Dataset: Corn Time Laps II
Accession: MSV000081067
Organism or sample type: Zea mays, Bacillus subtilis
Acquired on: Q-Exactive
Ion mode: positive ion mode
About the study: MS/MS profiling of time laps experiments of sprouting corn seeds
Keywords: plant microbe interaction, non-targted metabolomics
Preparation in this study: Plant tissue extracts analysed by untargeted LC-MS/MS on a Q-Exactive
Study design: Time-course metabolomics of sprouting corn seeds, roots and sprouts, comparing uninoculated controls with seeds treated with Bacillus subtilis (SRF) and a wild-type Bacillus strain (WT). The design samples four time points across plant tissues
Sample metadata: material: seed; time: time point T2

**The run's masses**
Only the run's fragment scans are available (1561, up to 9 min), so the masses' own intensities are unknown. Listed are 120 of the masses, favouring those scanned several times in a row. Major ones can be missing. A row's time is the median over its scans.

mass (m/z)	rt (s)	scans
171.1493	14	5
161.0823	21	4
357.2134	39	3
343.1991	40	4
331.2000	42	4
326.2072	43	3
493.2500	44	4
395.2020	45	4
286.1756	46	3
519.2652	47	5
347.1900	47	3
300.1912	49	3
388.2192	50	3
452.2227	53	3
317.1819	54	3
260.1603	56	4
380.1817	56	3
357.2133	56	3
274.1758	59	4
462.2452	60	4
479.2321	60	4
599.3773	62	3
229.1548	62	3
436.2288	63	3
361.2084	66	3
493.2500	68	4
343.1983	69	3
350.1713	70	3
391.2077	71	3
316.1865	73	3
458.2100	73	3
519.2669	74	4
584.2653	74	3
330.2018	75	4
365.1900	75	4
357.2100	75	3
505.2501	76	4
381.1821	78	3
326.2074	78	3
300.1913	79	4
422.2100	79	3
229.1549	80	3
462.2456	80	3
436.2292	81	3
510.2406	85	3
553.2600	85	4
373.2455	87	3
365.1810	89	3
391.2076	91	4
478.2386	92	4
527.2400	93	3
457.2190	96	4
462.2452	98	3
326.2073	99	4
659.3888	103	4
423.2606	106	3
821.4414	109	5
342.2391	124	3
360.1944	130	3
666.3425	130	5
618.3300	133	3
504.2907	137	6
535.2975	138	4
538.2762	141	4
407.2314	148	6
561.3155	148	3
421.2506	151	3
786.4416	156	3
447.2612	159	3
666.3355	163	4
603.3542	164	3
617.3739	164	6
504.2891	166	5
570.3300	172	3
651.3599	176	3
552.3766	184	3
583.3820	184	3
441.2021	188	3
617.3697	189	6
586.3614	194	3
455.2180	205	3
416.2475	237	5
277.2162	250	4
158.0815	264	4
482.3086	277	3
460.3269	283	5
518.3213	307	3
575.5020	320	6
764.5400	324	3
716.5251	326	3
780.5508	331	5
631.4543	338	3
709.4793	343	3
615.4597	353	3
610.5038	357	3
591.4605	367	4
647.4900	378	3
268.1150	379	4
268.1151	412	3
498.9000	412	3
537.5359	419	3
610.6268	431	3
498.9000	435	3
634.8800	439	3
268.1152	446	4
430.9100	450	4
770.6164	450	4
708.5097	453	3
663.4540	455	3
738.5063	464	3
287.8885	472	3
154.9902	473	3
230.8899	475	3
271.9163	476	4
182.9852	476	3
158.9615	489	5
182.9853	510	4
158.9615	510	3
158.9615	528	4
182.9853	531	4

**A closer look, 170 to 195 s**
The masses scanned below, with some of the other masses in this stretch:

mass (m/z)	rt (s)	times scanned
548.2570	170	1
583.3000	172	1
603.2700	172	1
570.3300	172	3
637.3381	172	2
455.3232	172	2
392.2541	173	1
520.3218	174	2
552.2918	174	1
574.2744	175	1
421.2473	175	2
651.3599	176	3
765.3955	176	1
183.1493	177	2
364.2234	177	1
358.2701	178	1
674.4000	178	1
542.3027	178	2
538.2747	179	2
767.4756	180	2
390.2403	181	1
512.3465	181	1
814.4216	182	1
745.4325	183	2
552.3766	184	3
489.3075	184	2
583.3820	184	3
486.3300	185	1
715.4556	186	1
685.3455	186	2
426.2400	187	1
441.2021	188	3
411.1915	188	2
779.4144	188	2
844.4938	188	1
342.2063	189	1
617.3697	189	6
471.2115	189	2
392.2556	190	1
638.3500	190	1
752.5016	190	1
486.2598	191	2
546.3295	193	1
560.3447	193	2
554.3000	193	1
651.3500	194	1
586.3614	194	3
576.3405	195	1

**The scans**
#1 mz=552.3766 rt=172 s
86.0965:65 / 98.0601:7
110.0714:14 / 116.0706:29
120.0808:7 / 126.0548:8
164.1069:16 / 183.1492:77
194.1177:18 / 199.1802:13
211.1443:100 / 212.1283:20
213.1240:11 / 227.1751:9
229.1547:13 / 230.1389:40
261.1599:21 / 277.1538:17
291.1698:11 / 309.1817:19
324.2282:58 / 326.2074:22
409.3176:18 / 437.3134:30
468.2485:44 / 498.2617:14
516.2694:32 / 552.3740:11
Ion C28H50N5O6+, likely [M+H]+ of C28H49N5O6; structure open. A better scan would help confirm this. (p = 0.84).
Peak formulas, by exact mass: 86.0965 = C5H12N+; 98.0601 = C5H8NO+; 110.0714 = C5H8N3+; 116.0706 = C5H10NO2+; 120.0808 = C8H10N+; 126.0548 = C6H8NO2+; 164.1069 = C10H14NO+; 183.1492 = C10H19N2O+; 194.1177 = C11H16NO2+; 199.1802 = C11H23N2O+; 211.1443 = C11H19N2O2+; 212.1283 = C11H18NO3+; 213.1240 = C10H17N2O3+; 227.1751 = C12H23N2O2+; 229.1547 = C11H21N2O3+; 261.1599 = C15H21N2O2+; 277.1538 = C15H21N2O3+; 291.1698 = C16H23N2O3+; 309.1817 = C16H25N2O4+; 324.2282 = C17H30N3O3+; 326.2074 = C16H28N3O4+; 409.3176 = C22H41N4O3+ loss of C6H9NO3; 437.3134 = C23H41N4O4+ loss of C5H9NO2; 552.3740 = C28H50N5O6+ precursor
Candidates for C28H49N5O6 [M+H]+, with the chance of each: CC(C)CC(N)C(=O)N1CCCC1C(=O)NC(CC(C)C)C(=O)N1CCCC1C(=O)NC(CC(C)C)C(=O)O (26%); CCC(C)C(N)C(=O)N1CCCC1C(=O)NC(C(=O)N1CCCC1C(=O)NC(C(=O)O)C(C)CC)C(C)CC (in silico) (8%); other (66%)

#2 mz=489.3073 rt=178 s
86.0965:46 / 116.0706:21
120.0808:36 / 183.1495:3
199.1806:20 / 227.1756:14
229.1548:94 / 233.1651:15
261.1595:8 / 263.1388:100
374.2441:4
Ion C26H41N4O5+, likely [M+H]+ of C26H40N4O5; structure open. (p = 0.81).
Peak formulas, by exact mass: 86.0965 = C5H12N+; 116.0706 = C5H10NO2+; 120.0808 = C8H10N+; 199.1806 = C11H23N2O+; 227.1756 = C12H23N2O2+; 229.1548 = C11H21N2O3+; 233.1651 = C14H21N2O+; 261.1595 = C15H21N2O2+; 263.1388 = C14H19N2O3+

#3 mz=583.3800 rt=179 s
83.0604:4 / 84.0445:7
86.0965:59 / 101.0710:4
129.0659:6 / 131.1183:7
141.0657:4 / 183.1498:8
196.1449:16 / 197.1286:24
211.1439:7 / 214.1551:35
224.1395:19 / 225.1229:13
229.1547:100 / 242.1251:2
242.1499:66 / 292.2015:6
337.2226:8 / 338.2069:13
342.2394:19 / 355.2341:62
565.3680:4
Ion C28H51N6O7+, likely [M+H]+ of C28H50N6O7; structure open. (p = 0.89).
Peak formulas, by exact mass: 83.0604 = C4H7N2+; 84.0445 = C4H6NO+; 86.0965 = C5H12N+; 101.0710 = C4H9N2O+; 129.0659 = C5H9N2O2+; 131.1183 = C6H15N2O+; 141.0657 = C6H9N2O2+; 183.1498 = C10H19N2O+; 196.1449 = C10H18N3O+; 197.1286 = C10H17N2O2+; 211.1439 = C11H19N2O2+; 214.1551 = C10H20N3O2+; 224.1395 = C11H18N3O2+; 225.1229 = C11H17N2O3+; 229.1547 = C11H21N2O3+; 242.1499 = C11H20N3O3+; 292.2015 = C16H26N3O2+; 338.2069 = C17H28N3O4+; 342.2394 = C17H32N3O4+; 355.2341 = C17H31N4O4+; 565.3680 = C28H49N6O6+ loss of H2O

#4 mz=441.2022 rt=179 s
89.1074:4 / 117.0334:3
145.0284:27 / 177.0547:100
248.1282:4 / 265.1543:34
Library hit: Diferuloyl putrescine; C24H28N2O6; [M+H]+; COc1cc(C=CC(=O)NCCCCNC(=O)C=Cc2ccc(O)c(OC)c2)ccc1O. Class: Phenols.
Peak formulas, by exact mass: 117.0334 = C8H5O+; 145.0284 = C9H5O2+; 177.0547 = C10H9O3+ feruloyl acylium; 248.1282 = C14H18NO3+ loss of C10H11NO3; 265.1543 = C14H21N2O3+ loss of C10H8O3

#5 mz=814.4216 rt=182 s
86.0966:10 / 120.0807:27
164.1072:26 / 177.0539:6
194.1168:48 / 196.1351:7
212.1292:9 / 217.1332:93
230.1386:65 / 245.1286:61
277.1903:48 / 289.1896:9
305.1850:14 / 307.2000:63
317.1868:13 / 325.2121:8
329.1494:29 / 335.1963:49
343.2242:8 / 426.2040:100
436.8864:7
Fragments with one fitting formula: 120.0807 C8H10N+, 86.0966 C5H12N+.

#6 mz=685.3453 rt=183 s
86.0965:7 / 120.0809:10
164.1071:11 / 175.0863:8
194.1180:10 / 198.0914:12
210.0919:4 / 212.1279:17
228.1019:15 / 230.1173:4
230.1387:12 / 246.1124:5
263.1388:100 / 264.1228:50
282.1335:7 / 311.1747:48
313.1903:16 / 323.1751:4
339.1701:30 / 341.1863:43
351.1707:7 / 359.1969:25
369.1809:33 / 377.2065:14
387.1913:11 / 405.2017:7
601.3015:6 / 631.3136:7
Fragments with one fitting formula: 120.0809 C8H10N+, 86.0965 C5H12N+.

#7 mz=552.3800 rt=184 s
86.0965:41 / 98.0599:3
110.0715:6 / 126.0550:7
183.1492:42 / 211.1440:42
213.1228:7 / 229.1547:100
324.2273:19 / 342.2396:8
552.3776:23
Ion C28H50N5O6+, likely [M+H]+ of C28H49N5O6; structure open. (p = 0.99). Class: Carboxylic acids and derivatives.
Peak formulas, by exact mass: 86.0965 = C5H12N+; 110.0715 = C5H8N3+; 126.0550 = C6H8NO2+; 183.1492 = C10H19N2O+; 211.1440 = C11H19N2O2+; 213.1228 = C10H17N2O3+; 229.1547 = C11H21N2O3+; 324.2273 = C17H30N3O3+; 342.2396 = C17H32N3O4+; 552.3776 = C28H50N5O6+ precursor
Candidates for C28H49N5O6 [M+H]+, with the chance of each: CC(C)CC(N)C(=O)N1CCCC1C(=O)NC(CC(C)C)C(=O)N1CCCC1C(=O)NC(CC(C)C)C(=O)O (33%); CCC(C)C(N)C(=O)N1CCCC1C(=O)NC(C(=O)N1CCCC1C(=O)NC(C(=O)O)C(C)CC)C(C)CC (in silico) (10%); other (57%)

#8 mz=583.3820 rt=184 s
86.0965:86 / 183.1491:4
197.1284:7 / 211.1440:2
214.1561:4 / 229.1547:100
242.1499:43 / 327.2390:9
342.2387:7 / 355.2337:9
Ion C28H51N6O7+, likely [M+H]+ of C28H50N6O7; structure open. (p = 0.99). Class: Polypeptides.
Peak formulas, by exact mass: 86.0965 = C5H12N+; 197.1284 = C10H17N2O2+; 229.1547 = C11H21N2O3+; 242.1499 = C11H20N3O3+; 327.2390 = C16H31N4O3+; 342.2387 = C17H32N3O4+; 355.2337 = C17H31N4O4+

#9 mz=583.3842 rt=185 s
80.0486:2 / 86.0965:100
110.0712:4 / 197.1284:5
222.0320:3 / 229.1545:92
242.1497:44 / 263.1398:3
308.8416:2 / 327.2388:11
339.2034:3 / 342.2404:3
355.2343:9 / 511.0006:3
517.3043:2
Ion C28H51N6O7+, likely [M+H]+ of C28H50N6O7; structure open. (p = 0.99). Class: Polypeptides.
Peak formulas, by exact mass: 86.0965 = C5H12N+; 197.1284 = C10H17N2O2+; 229.1545 = C11H21N2O3+; 242.1497 = C11H20N3O3+; 327.2388 = C16H31N4O3+; 355.2343 = C17H31N4O4+

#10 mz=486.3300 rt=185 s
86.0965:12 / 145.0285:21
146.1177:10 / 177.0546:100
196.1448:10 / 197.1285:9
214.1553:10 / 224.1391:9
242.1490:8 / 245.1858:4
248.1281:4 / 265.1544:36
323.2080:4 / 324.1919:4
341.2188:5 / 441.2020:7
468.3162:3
Fragments with one fitting formula: 86.0965 C5H12N+. Tentative formulas, best first: C28H44N3O4+, score 0.12.

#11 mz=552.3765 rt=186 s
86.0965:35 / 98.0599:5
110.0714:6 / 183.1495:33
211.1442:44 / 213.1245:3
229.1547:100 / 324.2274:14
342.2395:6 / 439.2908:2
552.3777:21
Ion C28H50N5O6+, likely [M+H]+ of C28H49N5O6; structure open. (p = 1.00). Class: Carboxylic acids and derivatives.
Peak formulas, by exact mass: 86.0965 = C5H12N+; 98.0599 = C5H8NO+; 110.0714 = C5H8N3+; 183.1495 = C10H19N2O+; 211.1442 = C11H19N2O2+; 229.1547 = C11H21N2O3+; 324.2274 = C17H30N3O3+; 342.2395 = C17H32N3O4+; 552.3777 = C28H50N5O6+ precursor
Candidates for C28H49N5O6 [M+H]+, with the chance of each: CC(C)CC(N)C(=O)N1CCCC1C(=O)NC(CC(C)C)C(=O)N1CCCC1C(=O)NC(CC(C)C)C(=O)O (33%); CCC(C)C(N)C(=O)N1CCCC1C(=O)NC(C(=O)N1CCCC1C(=O)NC(C(=O)O)C(C)CC)C(C)CC (in silico) (10%); other (57%)

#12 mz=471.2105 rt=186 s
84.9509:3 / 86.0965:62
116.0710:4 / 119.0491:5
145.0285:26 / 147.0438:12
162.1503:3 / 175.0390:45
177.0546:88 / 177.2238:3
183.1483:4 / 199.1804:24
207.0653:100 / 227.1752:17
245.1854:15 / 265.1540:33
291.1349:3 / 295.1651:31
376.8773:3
Ion C25H31N2O7+, likely [M+H]+ of C25H30N2O7; structure open. (p = 0.98).
Peak formulas, by exact mass: 86.0965 = C5H12N+; 119.0491 = C8H7O+; 145.0285 = C9H5O2+; 147.0438 = C9H7O2+; 175.0390 = C10H7O3+; 177.0546 = C10H9O3+; 183.1483 = C10H19N2O+; 199.1804 = C11H23N2O+; 207.0653 = C11H11O4+; 227.1752 = C12H23N2O2+; 265.1540 = C14H21N2O3+; 295.1651 = C15H23N2O4+ loss of C10H8O3
Candidates for C25H30N2O7 [M+H]+, with the chance of each: COc1cc(C=CC(=O)NCCCCNC(=O)C=Cc2cc(OC)c(O)c(OC)c2)ccc1O (in silico) (16%); COc1cc(C=CC(=O)N(CCCCN)C(=O)C=Cc2cc(OC)c(O)c(OC)c2)ccc1O (in silico) (3%); other (81%)

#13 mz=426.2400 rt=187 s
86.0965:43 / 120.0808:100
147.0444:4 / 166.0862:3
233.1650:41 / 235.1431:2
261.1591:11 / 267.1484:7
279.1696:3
Ion C24H32N3O4+, likely [M+H]+ of C24H31N3O4; structure open. (p = 1.00). Class: Polypeptides.
Peak formulas, by exact mass: 86.0965 = C5H12N+; 120.0808 = C8H10N+; 233.1650 = C14H21N2O+ loss of C10H11NO3; 261.1591 = C15H21N2O2+ loss of C9H11NO2; 267.1484 = C17H19N2O+ loss of C7H13NO3
Candidates for C24H31N3O4 [M+H]+, with the chance of each: Phe-Leu-Phe, CC(C)CC(NC(=O)C(N)Cc1ccccc1)C(=O)NC(Cc1ccccc1)C(=O)O (25%); Leu-Phe-Phe, CC(C)CC(N)C(=O)NC(Cc1ccccc1)C(=O)NC(Cc1ccccc1)C(=O)O (14%); Phe-Phe-Leu, CC(C)CC(NC(=O)C(Cc1ccccc1)NC(=O)C(N)Cc1ccccc1)C(=O)O (4%); Phe-Ile-Phe, CCC(C)C(NC(=O)C(N)Cc1ccccc1)C(=O)NC(Cc1ccccc1)C(=O)O (3%); other (54%)

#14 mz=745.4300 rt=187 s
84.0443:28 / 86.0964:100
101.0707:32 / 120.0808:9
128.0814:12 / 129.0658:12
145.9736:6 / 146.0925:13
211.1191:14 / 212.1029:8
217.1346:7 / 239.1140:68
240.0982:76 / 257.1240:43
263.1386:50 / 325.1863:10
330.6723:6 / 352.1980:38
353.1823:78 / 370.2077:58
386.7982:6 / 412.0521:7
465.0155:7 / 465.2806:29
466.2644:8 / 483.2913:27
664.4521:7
Ion C36H57N8O9+, likely [M+H]+ of C36H56N8O9; structure open. (p = 0.99). Class: Polypeptides.
Peak formulas, by exact mass: 84.0443 = C4H6NO+; 86.0964 = C5H12N+; 101.0707 = C4H9N2O+; 120.0808 = C8H10N+; 128.0814 = C5H10N3O+; 129.0658 = C5H9N2O2+; 146.0925 = C5H12N3O2+; 212.1029 = C9H14N3O3+; 217.1346 = C13H17N2O+; 263.1386 = C14H19N2O3+

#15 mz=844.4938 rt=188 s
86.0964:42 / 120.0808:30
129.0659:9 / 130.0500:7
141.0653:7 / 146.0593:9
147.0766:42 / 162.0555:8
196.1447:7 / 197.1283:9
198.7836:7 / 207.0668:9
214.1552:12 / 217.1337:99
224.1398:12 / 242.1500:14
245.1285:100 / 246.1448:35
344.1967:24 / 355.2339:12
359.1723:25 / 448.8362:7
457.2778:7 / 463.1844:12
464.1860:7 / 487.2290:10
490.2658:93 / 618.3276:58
Ion C41H66N9O10+, likely [M+H]+ of C41H65N9O10; structure open. (p = 0.89).
Peak formulas, by exact mass: 86.0964 = C5H12N+; 120.0808 = C8H10N+; 129.0659 = C5H9N2O2+; 130.0500 = C5H8NO3+; 141.0653 = C6H9N2O2+; 146.0593 = C9H8NO+; 147.0766 = C5H11N2O3+; 162.0555 = C9H8NO2+; 196.1447 = C10H18N3O+; 197.1283 = C10H17N2O2+; 207.0668 = C12H7N4+; 214.1552 = C10H20N3O2+; 217.1337 = C13H17N2O+; 224.1398 = C11H18N3O2+; 242.1500 = C11H20N3O3+; 245.1285 = C14H17N2O2+

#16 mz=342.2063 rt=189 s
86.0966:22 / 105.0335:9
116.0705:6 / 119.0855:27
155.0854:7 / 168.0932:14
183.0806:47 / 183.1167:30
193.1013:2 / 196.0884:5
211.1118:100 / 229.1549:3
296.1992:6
Tentative composition C21H28NO3+. (p = 0.67).
Peak formulas, by exact mass: 86.0966 = C5H12N+; 105.0335 = C7H5O+; 116.0705 = C5H10NO2+; 119.0855 = C9H11+; 155.0854 = C12H11+ loss of C9H17NO3; 168.0932 = C13H12+•; 183.0806 = C13H11O+ loss of C8H17NO2; 183.1167 = C14H15+ loss of C7H13NO3; 211.1118 = C15H15O+ loss of C6H13NO2; 296.1992 = C20H26NO+ loss of CH2O2

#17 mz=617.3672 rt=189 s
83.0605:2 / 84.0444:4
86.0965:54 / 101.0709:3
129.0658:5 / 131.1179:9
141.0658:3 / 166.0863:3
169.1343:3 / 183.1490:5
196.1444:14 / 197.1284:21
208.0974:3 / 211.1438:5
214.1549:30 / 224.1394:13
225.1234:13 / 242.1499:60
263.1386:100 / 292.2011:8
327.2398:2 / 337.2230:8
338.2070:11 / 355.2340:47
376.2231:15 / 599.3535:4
Ion C31H49N6O7+, likely [M+H]+ of C31H48N6O7; structure open. (p = 0.91). Class: Polypeptides.
Peak formulas, by exact mass: 84.0444 = C4H6NO+; 86.0965 = C5H12N+; 129.0658 = C5H9N2O2+; 131.1179 = C6H15N2O+; 183.1490 = C10H19N2O+; 196.1444 = C10H18N3O+; 197.1284 = C10H17N2O2+; 211.1438 = C11H19N2O2+; 214.1549 = C10H20N3O2+; 224.1394 = C11H18N3O2+; 225.1234 = C11H17N2O3+; 242.1499 = C11H20N3O3+; 263.1386 = C14H19N2O3+; 292.2011 = C16H26N3O2+; 338.2070 = C17H28N3O4+; 355.2340 = C17H31N4O4+; 376.2231 = C20H30N3O4+

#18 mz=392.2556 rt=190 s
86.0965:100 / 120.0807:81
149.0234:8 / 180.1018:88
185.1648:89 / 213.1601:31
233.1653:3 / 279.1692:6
Ion C21H34N3O4+, likely [M+H]+ of C21H33N3O4; structure open. (p = 1.00). Class: Polypeptides.
Peak formulas, by exact mass: 86.0965 = C5H12N+; 120.0807 = C8H10N+; 149.0234 = C8H5O3+; 180.1018 = C10H14NO2+; 185.1648 = C10H21N2O+; 213.1601 = C11H21N2O2+ loss of C10H13NO2; 279.1692 = C15H23N2O3+ loss of C6H11NO

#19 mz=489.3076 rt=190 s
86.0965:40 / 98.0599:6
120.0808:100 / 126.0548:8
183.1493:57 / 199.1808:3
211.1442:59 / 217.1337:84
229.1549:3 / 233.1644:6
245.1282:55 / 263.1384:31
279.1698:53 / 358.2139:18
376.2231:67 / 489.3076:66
Ion C26H41N4O5+, likely [M+H]+ of C26H40N4O5; structure open. (p = 0.99). Class: Polypeptides.
Peak formulas, by exact mass: 86.0965 = C5H12N+; 98.0599 = C5H8NO+; 120.0808 = C8H10N+; 126.0548 = C6H8NO2+; 183.1493 = C10H19N2O+; 211.1442 = C11H19N2O2+; 217.1337 = C13H17N2O+; 233.1644 = C14H21N2O+; 245.1282 = C14H17N2O2+; 263.1384 = C14H19N2O3+; 279.1698 = C15H23N2O3+; 376.2231 = C20H30N3O4+ loss of C6H11NO; 489.3076 = C26H41N4O5+ precursor

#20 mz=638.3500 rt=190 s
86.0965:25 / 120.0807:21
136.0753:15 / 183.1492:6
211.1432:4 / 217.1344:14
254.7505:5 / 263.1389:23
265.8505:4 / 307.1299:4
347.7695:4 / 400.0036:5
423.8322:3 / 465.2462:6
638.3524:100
Fragments with one fitting formula: 120.0807 C8H10N+, 86.0965 C5H12N+.

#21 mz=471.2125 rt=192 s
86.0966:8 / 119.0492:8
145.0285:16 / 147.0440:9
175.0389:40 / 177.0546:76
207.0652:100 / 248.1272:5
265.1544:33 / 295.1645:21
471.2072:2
Ion C25H31N2O7+, likely [M+H]+ of C25H30N2O7; structure open. (p = 1.00).
Peak formulas, by exact mass: 86.0966 = C5H12N+; 119.0492 = C8H7O+; 145.0285 = C9H5O2+; 147.0440 = C9H7O2+; 175.0389 = C10H7O3+; 177.0546 = C10H9O3+; 207.0652 = C11H11O4+; 248.1272 = C14H18NO3+; 265.1544 = C14H21N2O3+; 295.1645 = C15H23N2O4+ loss of C10H8O3; 471.2072 = C25H31N2O7+ precursor
Candidates for C25H30N2O7 [M+H]+, with the chance of each: COc1cc(C=CC(=O)NCCCCNC(=O)C=Cc2cc(OC)c(O)c(OC)c2)ccc1O (in silico) (16%); COc1cc(C=CC(=O)N(CCCCN)C(=O)C=Cc2cc(OC)c(O)c(OC)c2)ccc1O (in silico) (3%); other (81%)

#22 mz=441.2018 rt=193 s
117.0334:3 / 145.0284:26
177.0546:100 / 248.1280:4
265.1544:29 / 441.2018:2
C24H28N2O6, seen as [M+H]+. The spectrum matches Diferuloyl putrescine, COc1cc(C=CC(=O)NCCCCNC(=O)C=Cc2ccc(O)c(OC)c2)ccc1O (MSI level 2). A positional isomer or stereoisomer could give the same spectrum. Belongs to Benzenoids / Phenols.
Peak formulas, by exact mass: 117.0334 = C8H5O+; 145.0284 = C9H5O2+; 177.0546 = C10H9O3+ feruloyl acylium; 248.1280 = C14H18NO3+ loss of C10H11NO3; 265.1544 = C14H21N2O3+ loss of C10H8O3; 441.2018 = C24H29N2O6+ precursor

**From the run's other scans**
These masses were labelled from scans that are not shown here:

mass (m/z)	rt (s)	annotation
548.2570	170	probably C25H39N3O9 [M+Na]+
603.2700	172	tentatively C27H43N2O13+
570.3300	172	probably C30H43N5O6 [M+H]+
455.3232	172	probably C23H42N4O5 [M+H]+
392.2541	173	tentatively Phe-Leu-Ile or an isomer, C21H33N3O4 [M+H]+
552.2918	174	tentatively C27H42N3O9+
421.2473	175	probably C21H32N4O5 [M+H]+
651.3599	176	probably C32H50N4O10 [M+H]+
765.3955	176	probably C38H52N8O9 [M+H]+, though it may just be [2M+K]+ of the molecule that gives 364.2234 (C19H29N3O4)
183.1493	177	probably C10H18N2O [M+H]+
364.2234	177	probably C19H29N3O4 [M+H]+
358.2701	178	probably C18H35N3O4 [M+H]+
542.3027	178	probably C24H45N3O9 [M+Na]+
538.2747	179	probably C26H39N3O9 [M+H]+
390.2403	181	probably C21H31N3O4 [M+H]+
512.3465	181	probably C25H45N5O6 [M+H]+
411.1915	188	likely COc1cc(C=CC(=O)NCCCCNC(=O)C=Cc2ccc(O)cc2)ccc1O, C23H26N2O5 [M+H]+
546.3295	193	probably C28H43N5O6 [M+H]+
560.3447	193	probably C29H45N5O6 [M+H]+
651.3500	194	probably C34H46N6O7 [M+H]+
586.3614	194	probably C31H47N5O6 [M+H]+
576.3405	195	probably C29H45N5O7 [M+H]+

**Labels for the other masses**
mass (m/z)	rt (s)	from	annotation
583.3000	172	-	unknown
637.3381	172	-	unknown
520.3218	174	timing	probably [M+H]+ of the molecule that gives 542.3027 (C24H45N3O9)
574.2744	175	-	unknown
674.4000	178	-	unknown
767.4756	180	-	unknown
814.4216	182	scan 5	unknown
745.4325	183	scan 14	probably C36H56N8O9 [M+H]+
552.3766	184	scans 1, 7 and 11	probably C28H49N5O6 [M+H]+
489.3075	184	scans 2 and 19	probably C26H40N4O5 [M+H]+
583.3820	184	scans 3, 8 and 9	probably C28H50N6O7 [M+H]+
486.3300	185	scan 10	unknown
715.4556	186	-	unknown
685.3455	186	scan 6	unknown
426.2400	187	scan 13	probably C24H31N3O4 [M+H]+
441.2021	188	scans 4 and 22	putatively Diferuloyl putrescine, C24H28N2O6 [M+H]+
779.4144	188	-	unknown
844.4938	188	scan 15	probably C41H65N9O10 [M+H]+
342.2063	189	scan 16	tentatively C21H28NO3+
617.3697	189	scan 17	probably C31H48N6O7 [M+H]+
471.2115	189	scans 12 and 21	probably C25H30N2O7 [M+H]+
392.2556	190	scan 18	probably C21H33N3O4 [M+H]+
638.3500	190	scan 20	unknown
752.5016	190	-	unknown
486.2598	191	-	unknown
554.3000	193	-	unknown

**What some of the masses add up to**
- At 178 s, 2 masses probably come from one molecule, C24H45N3O9: 542.3027 [M+Na]+ and 520.3218 [M+H]+.